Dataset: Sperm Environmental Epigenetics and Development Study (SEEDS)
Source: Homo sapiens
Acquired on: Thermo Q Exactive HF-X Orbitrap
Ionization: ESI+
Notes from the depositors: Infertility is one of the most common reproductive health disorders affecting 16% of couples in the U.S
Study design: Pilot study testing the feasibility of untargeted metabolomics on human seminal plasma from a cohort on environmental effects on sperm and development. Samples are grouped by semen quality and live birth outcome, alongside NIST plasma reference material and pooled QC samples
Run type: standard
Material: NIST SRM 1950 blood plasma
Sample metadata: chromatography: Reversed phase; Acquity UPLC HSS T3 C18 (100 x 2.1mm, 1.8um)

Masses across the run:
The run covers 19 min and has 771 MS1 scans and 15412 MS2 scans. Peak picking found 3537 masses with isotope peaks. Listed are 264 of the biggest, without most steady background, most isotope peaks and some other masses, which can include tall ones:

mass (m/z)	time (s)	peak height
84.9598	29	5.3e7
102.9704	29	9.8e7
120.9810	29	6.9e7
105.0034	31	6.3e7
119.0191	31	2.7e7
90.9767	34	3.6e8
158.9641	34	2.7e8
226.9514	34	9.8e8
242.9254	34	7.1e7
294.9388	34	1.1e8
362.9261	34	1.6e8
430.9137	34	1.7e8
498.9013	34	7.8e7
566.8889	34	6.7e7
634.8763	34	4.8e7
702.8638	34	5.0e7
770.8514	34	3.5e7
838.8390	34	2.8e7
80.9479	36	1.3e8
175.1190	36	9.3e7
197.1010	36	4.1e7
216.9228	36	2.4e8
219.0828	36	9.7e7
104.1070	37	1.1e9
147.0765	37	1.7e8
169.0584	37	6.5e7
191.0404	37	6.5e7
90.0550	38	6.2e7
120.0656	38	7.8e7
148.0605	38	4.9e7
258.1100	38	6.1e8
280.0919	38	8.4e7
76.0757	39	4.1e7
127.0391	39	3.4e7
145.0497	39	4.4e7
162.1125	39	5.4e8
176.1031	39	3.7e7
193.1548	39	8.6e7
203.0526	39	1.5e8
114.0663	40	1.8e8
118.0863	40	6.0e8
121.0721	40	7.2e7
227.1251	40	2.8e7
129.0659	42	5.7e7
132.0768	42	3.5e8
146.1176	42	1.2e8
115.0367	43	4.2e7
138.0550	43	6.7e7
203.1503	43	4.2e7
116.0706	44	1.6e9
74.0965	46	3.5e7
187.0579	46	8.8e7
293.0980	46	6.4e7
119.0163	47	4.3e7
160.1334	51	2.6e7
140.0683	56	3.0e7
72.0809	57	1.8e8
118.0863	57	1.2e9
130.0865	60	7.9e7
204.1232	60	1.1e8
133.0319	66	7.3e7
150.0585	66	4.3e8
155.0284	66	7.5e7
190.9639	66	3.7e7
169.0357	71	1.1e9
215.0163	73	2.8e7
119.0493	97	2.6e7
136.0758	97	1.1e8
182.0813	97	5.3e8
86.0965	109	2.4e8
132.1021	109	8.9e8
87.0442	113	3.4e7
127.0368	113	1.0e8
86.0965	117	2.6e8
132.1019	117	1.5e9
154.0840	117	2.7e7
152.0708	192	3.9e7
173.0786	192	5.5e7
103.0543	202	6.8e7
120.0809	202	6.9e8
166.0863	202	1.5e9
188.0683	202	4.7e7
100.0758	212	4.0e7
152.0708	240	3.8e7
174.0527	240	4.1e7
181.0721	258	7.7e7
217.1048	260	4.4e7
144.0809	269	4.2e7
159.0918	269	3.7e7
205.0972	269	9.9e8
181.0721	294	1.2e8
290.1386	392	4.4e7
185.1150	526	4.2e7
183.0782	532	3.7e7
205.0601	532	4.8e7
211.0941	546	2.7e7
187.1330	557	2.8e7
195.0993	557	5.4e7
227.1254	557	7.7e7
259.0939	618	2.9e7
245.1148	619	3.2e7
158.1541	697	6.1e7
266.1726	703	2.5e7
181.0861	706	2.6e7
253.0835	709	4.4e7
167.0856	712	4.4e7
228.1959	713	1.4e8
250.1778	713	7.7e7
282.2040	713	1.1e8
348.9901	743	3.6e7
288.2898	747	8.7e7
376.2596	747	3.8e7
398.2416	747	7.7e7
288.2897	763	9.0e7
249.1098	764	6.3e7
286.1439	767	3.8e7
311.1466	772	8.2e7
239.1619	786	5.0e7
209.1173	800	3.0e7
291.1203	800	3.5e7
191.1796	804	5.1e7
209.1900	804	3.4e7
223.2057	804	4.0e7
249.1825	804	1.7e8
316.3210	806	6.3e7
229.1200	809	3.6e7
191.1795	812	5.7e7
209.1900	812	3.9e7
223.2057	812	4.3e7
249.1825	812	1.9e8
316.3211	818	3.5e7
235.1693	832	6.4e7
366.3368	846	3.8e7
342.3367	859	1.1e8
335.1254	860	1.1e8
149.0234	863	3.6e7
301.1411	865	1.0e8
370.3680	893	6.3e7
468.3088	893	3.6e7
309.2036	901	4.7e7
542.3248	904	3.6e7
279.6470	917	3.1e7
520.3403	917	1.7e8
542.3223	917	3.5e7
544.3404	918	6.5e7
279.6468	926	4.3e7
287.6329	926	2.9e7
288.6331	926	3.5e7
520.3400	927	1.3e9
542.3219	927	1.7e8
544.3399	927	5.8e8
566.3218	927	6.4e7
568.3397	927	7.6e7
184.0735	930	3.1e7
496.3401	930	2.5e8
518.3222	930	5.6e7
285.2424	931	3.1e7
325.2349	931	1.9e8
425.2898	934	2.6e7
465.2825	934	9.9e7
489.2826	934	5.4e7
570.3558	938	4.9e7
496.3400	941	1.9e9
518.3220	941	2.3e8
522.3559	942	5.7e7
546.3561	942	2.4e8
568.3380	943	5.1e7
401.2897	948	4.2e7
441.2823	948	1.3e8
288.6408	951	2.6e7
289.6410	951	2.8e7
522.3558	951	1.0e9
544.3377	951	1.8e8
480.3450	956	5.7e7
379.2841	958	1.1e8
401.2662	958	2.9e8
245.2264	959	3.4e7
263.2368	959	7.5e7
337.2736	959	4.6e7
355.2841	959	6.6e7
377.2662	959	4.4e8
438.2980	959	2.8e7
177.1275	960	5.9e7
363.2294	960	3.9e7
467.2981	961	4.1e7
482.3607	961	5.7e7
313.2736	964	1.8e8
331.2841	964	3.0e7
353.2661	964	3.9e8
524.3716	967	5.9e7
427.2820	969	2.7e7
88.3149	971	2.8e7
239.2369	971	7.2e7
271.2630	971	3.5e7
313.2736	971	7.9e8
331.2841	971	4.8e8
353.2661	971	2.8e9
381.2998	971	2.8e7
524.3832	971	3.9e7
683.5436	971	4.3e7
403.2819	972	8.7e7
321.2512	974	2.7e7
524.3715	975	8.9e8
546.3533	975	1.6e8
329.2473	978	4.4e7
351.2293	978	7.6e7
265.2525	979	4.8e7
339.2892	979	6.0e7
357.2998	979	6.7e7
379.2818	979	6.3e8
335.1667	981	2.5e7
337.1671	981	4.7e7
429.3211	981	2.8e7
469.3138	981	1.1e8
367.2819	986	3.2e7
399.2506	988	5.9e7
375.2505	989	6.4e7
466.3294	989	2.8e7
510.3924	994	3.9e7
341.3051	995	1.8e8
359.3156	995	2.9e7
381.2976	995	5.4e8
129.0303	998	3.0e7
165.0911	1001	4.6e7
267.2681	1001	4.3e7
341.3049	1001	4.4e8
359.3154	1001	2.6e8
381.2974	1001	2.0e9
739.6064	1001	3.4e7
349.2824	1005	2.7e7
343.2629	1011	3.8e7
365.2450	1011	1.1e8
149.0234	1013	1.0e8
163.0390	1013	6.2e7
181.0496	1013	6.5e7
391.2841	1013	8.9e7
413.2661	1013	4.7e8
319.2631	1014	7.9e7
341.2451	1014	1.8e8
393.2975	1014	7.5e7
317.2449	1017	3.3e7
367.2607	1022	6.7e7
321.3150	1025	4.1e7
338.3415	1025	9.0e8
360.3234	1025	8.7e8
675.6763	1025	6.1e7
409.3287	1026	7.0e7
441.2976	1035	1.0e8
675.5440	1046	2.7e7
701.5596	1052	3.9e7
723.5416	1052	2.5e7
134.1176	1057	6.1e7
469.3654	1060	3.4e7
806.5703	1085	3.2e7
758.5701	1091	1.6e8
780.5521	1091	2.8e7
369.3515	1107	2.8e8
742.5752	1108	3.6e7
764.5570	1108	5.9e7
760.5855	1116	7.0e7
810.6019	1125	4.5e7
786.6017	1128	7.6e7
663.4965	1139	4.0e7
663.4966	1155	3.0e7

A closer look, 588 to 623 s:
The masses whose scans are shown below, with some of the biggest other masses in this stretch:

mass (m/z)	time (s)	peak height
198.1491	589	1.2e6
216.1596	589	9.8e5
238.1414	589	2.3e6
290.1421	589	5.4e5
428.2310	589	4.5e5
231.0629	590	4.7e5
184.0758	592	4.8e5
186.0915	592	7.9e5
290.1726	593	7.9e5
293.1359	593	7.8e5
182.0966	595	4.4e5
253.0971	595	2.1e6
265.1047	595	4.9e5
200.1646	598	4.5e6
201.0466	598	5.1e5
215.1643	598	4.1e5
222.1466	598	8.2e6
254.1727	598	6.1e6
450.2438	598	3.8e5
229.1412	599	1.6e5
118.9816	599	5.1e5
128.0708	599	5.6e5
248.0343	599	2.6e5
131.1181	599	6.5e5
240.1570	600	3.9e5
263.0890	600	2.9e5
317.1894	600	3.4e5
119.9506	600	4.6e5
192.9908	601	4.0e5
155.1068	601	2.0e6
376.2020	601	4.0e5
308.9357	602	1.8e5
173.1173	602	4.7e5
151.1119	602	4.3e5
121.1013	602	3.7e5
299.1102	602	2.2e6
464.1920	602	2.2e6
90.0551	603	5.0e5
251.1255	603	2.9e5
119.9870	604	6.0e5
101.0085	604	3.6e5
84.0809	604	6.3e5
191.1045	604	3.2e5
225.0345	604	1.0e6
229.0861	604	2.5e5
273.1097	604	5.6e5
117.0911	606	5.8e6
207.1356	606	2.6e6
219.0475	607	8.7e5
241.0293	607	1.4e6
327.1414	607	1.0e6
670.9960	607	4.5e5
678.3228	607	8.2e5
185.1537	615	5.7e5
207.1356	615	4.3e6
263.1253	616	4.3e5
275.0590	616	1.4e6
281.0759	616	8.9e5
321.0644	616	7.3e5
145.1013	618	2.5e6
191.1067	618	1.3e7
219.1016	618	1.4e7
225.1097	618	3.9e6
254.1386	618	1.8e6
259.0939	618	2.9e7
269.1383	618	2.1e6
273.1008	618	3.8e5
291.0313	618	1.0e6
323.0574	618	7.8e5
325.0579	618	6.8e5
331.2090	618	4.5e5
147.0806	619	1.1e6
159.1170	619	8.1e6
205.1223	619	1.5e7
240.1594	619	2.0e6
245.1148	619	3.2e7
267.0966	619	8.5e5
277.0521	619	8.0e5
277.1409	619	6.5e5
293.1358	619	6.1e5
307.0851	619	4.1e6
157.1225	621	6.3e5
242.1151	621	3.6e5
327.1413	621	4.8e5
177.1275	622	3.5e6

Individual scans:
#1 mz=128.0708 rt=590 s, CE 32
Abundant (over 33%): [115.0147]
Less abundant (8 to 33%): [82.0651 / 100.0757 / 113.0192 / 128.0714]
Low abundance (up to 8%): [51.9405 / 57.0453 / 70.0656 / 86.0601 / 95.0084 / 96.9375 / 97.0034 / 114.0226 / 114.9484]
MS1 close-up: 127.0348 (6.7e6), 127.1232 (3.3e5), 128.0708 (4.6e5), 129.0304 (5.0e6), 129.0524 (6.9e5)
Composition C6H10NO2+; not identified further. This scan alone may not settle the call. Much of the strong signal is not assigned to this ion. The spectrum may be mixed.

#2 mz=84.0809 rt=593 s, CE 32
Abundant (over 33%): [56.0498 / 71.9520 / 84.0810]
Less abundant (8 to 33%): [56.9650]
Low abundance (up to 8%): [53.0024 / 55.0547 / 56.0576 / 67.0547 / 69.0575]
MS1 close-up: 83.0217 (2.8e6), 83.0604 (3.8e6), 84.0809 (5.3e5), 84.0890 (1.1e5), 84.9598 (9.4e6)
Composition C5H10N+; not identified further. The spectrum may be mixed.

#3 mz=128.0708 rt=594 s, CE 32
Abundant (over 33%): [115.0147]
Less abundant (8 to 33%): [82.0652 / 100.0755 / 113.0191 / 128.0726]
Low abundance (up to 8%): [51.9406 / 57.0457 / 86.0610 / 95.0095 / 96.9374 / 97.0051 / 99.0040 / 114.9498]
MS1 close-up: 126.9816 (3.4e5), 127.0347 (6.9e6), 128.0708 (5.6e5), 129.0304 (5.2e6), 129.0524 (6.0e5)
Composition C6H10NO2+; not identified further. This scan alone may not settle the call. Much of the strong signal is not assigned to this ion. The spectrum may be mixed.

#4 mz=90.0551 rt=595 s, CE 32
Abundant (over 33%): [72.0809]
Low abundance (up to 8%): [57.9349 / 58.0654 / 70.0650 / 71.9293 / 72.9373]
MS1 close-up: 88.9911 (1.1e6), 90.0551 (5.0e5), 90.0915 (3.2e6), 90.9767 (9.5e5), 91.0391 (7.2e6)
Tentative composition C3H8NO2+. Much of the strong signal is not assigned to this ion. The spectrum may be mixed.

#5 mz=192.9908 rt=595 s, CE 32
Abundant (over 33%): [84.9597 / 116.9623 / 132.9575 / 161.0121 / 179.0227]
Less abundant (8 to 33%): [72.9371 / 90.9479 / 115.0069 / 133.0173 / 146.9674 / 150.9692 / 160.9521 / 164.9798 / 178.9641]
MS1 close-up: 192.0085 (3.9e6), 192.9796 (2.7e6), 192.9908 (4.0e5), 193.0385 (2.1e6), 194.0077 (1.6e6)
Reads as inorganic or metal-containing ion. The spectrum may be mixed.

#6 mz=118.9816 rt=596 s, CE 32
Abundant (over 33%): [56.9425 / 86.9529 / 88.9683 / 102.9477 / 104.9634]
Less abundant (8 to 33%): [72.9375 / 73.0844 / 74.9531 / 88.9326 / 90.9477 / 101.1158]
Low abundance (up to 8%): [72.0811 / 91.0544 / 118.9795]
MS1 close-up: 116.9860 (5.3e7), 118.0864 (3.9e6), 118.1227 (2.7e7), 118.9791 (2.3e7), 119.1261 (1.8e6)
Reads as inorganic or metal-containing ion.

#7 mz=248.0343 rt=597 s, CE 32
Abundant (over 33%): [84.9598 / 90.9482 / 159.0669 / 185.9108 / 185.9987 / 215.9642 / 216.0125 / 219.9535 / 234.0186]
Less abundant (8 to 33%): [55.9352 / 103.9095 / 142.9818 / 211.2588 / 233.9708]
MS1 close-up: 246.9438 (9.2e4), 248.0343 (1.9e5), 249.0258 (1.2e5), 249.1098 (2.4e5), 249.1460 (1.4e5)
Reads as inorganic or metal-containing ion.

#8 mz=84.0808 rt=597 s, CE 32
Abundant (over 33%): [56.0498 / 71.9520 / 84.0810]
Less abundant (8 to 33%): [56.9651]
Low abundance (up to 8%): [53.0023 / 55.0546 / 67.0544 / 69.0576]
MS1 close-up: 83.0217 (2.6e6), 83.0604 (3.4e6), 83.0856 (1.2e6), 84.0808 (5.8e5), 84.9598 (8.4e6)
Composition C5H10N+; not identified further. The spectrum may be mixed.

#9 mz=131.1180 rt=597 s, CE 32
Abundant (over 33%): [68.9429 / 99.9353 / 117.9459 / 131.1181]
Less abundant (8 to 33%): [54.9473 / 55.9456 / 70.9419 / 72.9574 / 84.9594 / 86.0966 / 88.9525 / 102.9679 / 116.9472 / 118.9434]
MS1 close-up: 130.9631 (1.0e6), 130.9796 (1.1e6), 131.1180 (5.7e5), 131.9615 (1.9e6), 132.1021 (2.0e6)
Reads as inorganic or metal-containing ion. The spectrum may be mixed.

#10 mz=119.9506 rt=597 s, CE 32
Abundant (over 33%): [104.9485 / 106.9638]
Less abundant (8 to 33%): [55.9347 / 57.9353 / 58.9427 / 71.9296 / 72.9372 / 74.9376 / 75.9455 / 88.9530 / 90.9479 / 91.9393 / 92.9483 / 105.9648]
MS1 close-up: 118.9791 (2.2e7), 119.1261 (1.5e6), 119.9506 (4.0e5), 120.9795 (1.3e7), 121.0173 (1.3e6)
Reads as inorganic or metal-containing ion. The spectrum may be mixed.

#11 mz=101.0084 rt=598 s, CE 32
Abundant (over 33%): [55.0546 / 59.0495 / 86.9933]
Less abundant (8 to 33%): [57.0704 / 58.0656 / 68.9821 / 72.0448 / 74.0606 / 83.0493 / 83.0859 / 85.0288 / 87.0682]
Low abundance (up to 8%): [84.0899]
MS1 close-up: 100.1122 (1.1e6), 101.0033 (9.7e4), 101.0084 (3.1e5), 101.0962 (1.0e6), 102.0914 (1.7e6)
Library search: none. No formula scored well. Neutral losses: CH4O to 68.9821. The spectrum may be mixed.

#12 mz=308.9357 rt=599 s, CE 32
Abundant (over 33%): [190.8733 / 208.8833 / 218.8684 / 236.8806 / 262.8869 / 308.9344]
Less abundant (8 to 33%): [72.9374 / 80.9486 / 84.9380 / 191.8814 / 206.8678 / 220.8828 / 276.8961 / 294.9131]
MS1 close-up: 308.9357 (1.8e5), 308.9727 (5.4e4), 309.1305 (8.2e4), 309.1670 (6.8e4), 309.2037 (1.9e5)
Reads as inorganic or metal-containing ion. The spectrum may be mixed.

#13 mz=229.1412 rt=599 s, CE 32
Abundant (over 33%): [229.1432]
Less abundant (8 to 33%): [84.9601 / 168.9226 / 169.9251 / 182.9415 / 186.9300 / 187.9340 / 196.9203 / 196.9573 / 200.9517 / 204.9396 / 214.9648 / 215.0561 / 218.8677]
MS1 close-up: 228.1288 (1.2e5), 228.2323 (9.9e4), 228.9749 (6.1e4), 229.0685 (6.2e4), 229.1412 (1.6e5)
Reads as inorganic or metal-containing ion. The spectrum may be mixed.

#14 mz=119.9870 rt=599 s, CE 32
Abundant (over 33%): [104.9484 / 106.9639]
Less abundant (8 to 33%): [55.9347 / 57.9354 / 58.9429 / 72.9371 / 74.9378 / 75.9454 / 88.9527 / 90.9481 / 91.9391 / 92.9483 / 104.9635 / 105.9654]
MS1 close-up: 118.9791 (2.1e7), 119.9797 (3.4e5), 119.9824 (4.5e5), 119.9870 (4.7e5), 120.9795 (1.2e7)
Reads as inorganic or metal-containing ion. The spectrum may be mixed.

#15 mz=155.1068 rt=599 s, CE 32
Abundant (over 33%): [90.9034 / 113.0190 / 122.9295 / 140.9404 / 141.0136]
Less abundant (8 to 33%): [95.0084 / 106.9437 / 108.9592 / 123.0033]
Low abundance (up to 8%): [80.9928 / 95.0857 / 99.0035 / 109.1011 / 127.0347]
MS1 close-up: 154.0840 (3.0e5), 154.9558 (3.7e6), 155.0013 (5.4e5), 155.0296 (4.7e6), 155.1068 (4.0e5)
Composition C9H15O2+; not identified further. May be an in-source fragment. Much of the strong signal is not assigned to this ion. The spectrum may be mixed.

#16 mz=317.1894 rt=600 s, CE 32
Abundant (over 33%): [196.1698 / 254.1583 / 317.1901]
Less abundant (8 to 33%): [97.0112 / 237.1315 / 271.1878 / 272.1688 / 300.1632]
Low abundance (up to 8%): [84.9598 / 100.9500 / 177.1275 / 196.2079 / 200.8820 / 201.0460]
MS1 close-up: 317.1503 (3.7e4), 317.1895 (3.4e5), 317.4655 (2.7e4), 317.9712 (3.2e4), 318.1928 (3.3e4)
C15H29N2O3S+; most likely C15H28N2O3S as [M+H]+. No structure assigned.
Fragment ions:
  317.1901 C15H29N2O3S+ precursor
  300.1632 C15H26NO3S+ (loss of NH3)
  272.1688 C14H26NO2S+ (loss of CH3NO)
  254.1583 C14H24NOS+ (loss of CH5NO2)
  237.1315 C14H21OS+
  196.1698 C12H22NO+
  177.1275 C12H17O+
  97.0112 C5H5S+

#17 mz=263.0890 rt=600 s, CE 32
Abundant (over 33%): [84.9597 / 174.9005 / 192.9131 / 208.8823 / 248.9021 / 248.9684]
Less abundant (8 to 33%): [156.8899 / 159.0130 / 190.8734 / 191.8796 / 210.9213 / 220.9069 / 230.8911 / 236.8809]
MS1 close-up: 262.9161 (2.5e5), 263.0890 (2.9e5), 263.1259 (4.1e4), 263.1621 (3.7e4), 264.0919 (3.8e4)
Reads as inorganic or metal-containing ion. The spectrum may be mixed.

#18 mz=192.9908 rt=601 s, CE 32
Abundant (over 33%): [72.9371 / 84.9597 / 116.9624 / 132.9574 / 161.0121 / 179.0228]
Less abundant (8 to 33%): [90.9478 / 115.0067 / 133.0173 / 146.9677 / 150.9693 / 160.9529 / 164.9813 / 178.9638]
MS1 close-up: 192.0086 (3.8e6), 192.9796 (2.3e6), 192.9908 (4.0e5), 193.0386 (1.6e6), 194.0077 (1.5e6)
Reads as inorganic or metal-containing ion. The spectrum may be mixed.

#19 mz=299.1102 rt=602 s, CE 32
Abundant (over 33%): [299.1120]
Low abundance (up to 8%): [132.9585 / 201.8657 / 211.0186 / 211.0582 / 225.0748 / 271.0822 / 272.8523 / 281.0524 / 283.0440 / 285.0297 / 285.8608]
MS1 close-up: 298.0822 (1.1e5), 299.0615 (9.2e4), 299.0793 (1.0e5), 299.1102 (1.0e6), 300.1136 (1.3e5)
Composition C12H20NaO7+; not identified further. This scan alone may not settle the call.

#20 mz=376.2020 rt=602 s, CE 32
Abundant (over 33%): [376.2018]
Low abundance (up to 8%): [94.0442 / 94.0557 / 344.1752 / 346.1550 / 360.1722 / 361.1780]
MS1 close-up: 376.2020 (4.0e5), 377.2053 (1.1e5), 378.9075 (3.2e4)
C23H26N3O2+ fits the precursor's mass; [M+H]+ of C23H25N3O2. Structure not assigned.
Fragment ions:
  376.2018 C23H26N3O2+ precursor
  361.1780 C22H23N3O2+•
  360.1722 C22H22N3O2+ (loss of CH4)
  346.1550 C21H20N3O2+ (loss of C2H6)
  344.1752 C22H22N3O+ (loss of CH4O)

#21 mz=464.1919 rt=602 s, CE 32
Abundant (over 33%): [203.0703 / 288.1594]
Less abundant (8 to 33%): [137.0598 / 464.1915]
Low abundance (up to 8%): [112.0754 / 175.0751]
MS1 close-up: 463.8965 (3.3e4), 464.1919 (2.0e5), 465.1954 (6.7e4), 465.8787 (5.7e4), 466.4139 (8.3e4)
Composition C23H30NO9+; not identified further. Likely class: Organooxygen compounds.
Fragment ions:
  464.1915 C23H30NO9+ precursor
  288.1594 C17H22NO3+
  203.0703 C12H11O3+
  137.0598 C8H9O2+

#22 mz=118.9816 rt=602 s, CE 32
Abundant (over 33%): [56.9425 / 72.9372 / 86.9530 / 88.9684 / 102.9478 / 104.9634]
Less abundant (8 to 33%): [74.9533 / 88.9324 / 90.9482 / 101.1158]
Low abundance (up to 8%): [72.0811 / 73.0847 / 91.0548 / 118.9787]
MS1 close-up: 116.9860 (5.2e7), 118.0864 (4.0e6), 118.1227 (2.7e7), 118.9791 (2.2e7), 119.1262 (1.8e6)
Reads as inorganic or metal-containing ion.

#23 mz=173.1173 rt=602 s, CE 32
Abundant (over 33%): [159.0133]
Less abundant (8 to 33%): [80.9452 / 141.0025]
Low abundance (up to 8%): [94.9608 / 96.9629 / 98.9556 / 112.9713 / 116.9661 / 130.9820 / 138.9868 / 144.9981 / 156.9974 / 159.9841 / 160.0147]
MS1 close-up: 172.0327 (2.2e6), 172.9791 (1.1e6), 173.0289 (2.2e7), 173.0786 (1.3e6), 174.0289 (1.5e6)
Composition C9H17O3+; not identified further. May be an in-source fragment. Much of the strong signal is not assigned to this ion. The spectrum may be mixed.

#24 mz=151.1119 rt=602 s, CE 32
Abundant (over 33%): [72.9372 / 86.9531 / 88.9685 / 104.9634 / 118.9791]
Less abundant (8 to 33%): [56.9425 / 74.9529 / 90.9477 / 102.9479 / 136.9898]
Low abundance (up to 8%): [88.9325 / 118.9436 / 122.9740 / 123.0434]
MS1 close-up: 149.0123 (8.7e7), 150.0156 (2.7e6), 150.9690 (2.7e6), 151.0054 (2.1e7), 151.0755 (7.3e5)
Tentative composition C10H15O+. May be an in-source fragment. Much of the strong signal is not assigned to this ion. The spectrum may be mixed.

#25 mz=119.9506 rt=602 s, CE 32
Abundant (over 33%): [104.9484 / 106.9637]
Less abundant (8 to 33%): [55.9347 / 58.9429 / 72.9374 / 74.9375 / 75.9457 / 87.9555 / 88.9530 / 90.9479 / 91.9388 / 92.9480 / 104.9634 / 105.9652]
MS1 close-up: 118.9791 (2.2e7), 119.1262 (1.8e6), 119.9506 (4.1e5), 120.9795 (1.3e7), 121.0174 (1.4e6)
Reads as inorganic or metal-containing ion. The spectrum may be mixed.

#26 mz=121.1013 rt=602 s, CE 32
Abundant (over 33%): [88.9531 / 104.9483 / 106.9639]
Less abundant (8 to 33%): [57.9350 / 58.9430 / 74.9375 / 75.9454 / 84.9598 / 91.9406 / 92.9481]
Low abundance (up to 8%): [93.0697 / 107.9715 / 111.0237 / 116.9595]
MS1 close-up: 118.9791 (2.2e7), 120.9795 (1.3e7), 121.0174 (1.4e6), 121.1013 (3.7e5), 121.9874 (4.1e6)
Reads as inorganic or metal-containing ion. The spectrum may be mixed.

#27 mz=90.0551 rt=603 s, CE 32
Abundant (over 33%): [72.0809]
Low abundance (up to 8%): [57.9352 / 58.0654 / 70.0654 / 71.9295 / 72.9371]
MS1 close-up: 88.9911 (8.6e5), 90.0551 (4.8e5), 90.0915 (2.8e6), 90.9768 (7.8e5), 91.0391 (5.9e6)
Tentative composition C3H8NO2+. Much of the strong signal is not assigned to this ion. The spectrum may be mixed.

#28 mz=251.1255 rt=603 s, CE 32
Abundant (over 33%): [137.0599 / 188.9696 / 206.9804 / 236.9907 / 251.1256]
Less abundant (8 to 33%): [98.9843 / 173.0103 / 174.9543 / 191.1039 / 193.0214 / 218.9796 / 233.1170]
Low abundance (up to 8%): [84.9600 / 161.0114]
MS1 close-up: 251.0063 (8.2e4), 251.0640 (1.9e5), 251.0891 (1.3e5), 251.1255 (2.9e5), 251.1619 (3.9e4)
Tentative composition C12H20NaO4+. The call may need more than this one scan. Much of the strong signal is not assigned to this ion. The spectrum may be mixed.

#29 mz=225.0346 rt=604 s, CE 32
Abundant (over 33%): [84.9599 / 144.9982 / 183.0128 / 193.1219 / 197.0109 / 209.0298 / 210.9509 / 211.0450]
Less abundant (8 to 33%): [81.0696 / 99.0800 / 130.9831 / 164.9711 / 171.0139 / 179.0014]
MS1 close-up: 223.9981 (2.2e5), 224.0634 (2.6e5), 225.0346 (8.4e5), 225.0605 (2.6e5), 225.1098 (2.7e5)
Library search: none. No formula scored well. The spectrum may be mixed.

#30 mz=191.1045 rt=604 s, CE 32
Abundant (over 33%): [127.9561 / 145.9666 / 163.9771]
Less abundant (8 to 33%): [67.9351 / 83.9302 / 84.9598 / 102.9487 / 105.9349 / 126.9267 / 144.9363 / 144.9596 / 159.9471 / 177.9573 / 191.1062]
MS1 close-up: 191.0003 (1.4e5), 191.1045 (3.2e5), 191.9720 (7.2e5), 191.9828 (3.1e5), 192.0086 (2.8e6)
Reads as inorganic or metal-containing ion. The spectrum may be mixed.

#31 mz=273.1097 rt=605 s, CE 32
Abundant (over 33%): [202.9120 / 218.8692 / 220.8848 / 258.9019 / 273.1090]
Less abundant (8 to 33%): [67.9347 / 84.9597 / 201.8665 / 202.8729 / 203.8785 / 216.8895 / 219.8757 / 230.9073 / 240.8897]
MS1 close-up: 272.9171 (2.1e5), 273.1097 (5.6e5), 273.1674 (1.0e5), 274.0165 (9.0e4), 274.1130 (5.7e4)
Composition C14H18NaO4+; not identified further. This ion alone may not settle the call. Much of the strong signal is not assigned to this ion.

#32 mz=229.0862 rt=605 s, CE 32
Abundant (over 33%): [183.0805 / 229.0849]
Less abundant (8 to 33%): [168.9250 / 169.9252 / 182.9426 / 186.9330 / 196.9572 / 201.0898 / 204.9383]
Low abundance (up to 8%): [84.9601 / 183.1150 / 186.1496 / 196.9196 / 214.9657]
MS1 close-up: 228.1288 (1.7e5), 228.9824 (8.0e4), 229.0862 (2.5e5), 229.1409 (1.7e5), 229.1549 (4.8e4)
Tentative composition C14H13O3+. The spectrum may be mixed.
Ranked candidates for C14H12O3 [M+H]+:
  6% 2-(3-phenoxyphenyl)acetic acid, O=C(O)Cc1cccc(Oc2ccccc2)c1
  5% 2-(4-phenoxyphenyl)acetic acid, O=C(O)Cc1ccc(Oc2ccccc2)cc1
  89% not listed
Fragment ions:
  229.0849 C14H13O3+ precursor
  183.0805 C13H11O+ (loss of CH2O2)

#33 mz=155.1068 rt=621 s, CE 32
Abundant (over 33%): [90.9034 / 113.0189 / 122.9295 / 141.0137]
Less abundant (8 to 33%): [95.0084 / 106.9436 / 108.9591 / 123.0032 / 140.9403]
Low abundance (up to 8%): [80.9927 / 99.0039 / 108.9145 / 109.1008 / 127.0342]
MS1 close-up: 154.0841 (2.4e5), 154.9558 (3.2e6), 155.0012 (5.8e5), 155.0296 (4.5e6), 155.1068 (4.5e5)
Composition C9H15O2+; not identified further. May be an in-source fragment. Much of the strong signal is not assigned to this ion. The spectrum may be mixed.

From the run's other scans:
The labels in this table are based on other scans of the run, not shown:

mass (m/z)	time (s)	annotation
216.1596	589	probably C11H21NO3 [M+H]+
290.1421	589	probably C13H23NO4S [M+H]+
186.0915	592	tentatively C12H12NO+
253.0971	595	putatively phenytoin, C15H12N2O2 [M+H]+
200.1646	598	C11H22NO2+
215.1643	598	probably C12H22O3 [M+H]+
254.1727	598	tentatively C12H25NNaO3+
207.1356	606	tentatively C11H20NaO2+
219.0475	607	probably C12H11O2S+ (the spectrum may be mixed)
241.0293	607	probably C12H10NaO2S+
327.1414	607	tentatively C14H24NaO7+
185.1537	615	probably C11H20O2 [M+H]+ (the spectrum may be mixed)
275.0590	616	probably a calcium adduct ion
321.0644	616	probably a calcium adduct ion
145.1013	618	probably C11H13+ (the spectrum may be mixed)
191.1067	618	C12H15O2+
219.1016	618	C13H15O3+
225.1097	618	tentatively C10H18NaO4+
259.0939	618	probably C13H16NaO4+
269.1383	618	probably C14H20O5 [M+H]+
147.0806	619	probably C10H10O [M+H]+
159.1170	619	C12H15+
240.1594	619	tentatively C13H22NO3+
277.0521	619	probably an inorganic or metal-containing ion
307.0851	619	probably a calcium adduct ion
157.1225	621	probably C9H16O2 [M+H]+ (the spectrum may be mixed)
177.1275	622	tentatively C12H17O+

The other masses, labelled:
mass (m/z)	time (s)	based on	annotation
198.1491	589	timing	probably [M+H-H2O]+ of the molecule that gives 216.1596 (C11H21NO3)
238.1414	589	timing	probably [M+Na]+ of the molecule that gives 216.1596 (C11H21NO3)
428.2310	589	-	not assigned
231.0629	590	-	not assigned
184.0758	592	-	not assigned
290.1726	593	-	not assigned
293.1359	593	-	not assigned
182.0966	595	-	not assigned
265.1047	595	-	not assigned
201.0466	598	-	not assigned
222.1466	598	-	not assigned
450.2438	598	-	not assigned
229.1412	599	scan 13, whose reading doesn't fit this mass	not assigned
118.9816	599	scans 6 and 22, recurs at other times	probably an inorganic or metal-containing ion (perhaps background, or a peak's tail)
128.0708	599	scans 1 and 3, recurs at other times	probably C6H10NO2+ (the spectrum may be mixed) (perhaps background, or a peak's tail)
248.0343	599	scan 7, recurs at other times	probably an inorganic or metal-containing ion (perhaps background, or a peak's tail)
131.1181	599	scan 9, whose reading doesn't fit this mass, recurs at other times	not assigned (perhaps background, or a peak's tail)
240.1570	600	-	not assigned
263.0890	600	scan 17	probably an inorganic or metal-containing ion
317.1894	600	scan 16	probably C15H28N2O3S [M+H]+
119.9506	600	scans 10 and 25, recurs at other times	probably an inorganic or metal-containing ion (perhaps background, or a peak's tail)
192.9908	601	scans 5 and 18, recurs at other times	probably an inorganic or metal-containing ion (perhaps background, or a peak's tail)
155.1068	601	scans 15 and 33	probably C9H15O2+ (the spectrum may be mixed)
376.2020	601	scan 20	probably C23H25N3O2 [M+H]+
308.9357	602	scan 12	probably an inorganic or metal-containing ion
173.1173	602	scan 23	probably C9H17O3+ (the spectrum may be mixed)
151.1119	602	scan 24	tentatively C10H15O+ (the spectrum may be mixed)
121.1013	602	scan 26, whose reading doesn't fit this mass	not assigned
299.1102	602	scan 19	probably C12H20NaO7+
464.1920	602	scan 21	C23H30NO9+
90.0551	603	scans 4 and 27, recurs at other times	tentatively C3H8NO2+ (the spectrum may be mixed) (perhaps background, or a peak's tail)
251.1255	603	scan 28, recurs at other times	tentatively C12H20NaO4+ (the spectrum may be mixed) (perhaps background, or a peak's tail)
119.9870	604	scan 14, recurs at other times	probably an inorganic or metal-containing ion (perhaps background, or a peak's tail)
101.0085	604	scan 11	not assigned
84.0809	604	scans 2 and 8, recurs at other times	probably C5H10N+ (the spectrum may be mixed) (perhaps background, or a peak's tail)
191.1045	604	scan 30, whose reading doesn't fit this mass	not assigned
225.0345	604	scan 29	not assigned
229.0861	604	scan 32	tentatively C14H13O3+ (the spectrum may be mixed)
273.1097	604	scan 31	probably C14H18NaO4+ (the spectrum may be mixed)
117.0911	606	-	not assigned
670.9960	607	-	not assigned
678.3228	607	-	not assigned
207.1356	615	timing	probably [M+Na]+ of the molecule that gives 185.1537 (C11H20O2)
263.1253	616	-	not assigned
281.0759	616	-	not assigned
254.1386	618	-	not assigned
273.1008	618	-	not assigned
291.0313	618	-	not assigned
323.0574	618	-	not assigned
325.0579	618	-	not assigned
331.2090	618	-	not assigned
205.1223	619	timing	probably [M+H-H2O]+ of the molecule that gives 240.1594 (tentatively C13H18O3)
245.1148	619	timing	probably [M+Na]+ of the molecule that gives 240.1594 (tentatively C13H18O3)
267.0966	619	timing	probably [M+2Na-H]+ of the molecule that gives 240.1594 (tentatively C13H18O3)
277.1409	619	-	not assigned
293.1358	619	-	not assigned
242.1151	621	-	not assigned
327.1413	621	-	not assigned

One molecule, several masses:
- At 589 s, 3 masses probably come from one molecule, C11H21NO3: 216.1596 [M+H]+, 238.1414 [M+Na]+ and 198.1491 [M+H-H2O]+.
- At 615 s, 2 masses probably come from one molecule, C11H20O2: 185.1537 [M+H]+ and 207.1356 [M+Na]+.
- At 619 s, 4 masses probably come from one molecule, C13H18O3: 240.1594 [M+NH4]+, 245.1148 [M+Na]+, 205.1223 [M+H-H2O]+ and 267.0966 [M+2Na-H]+.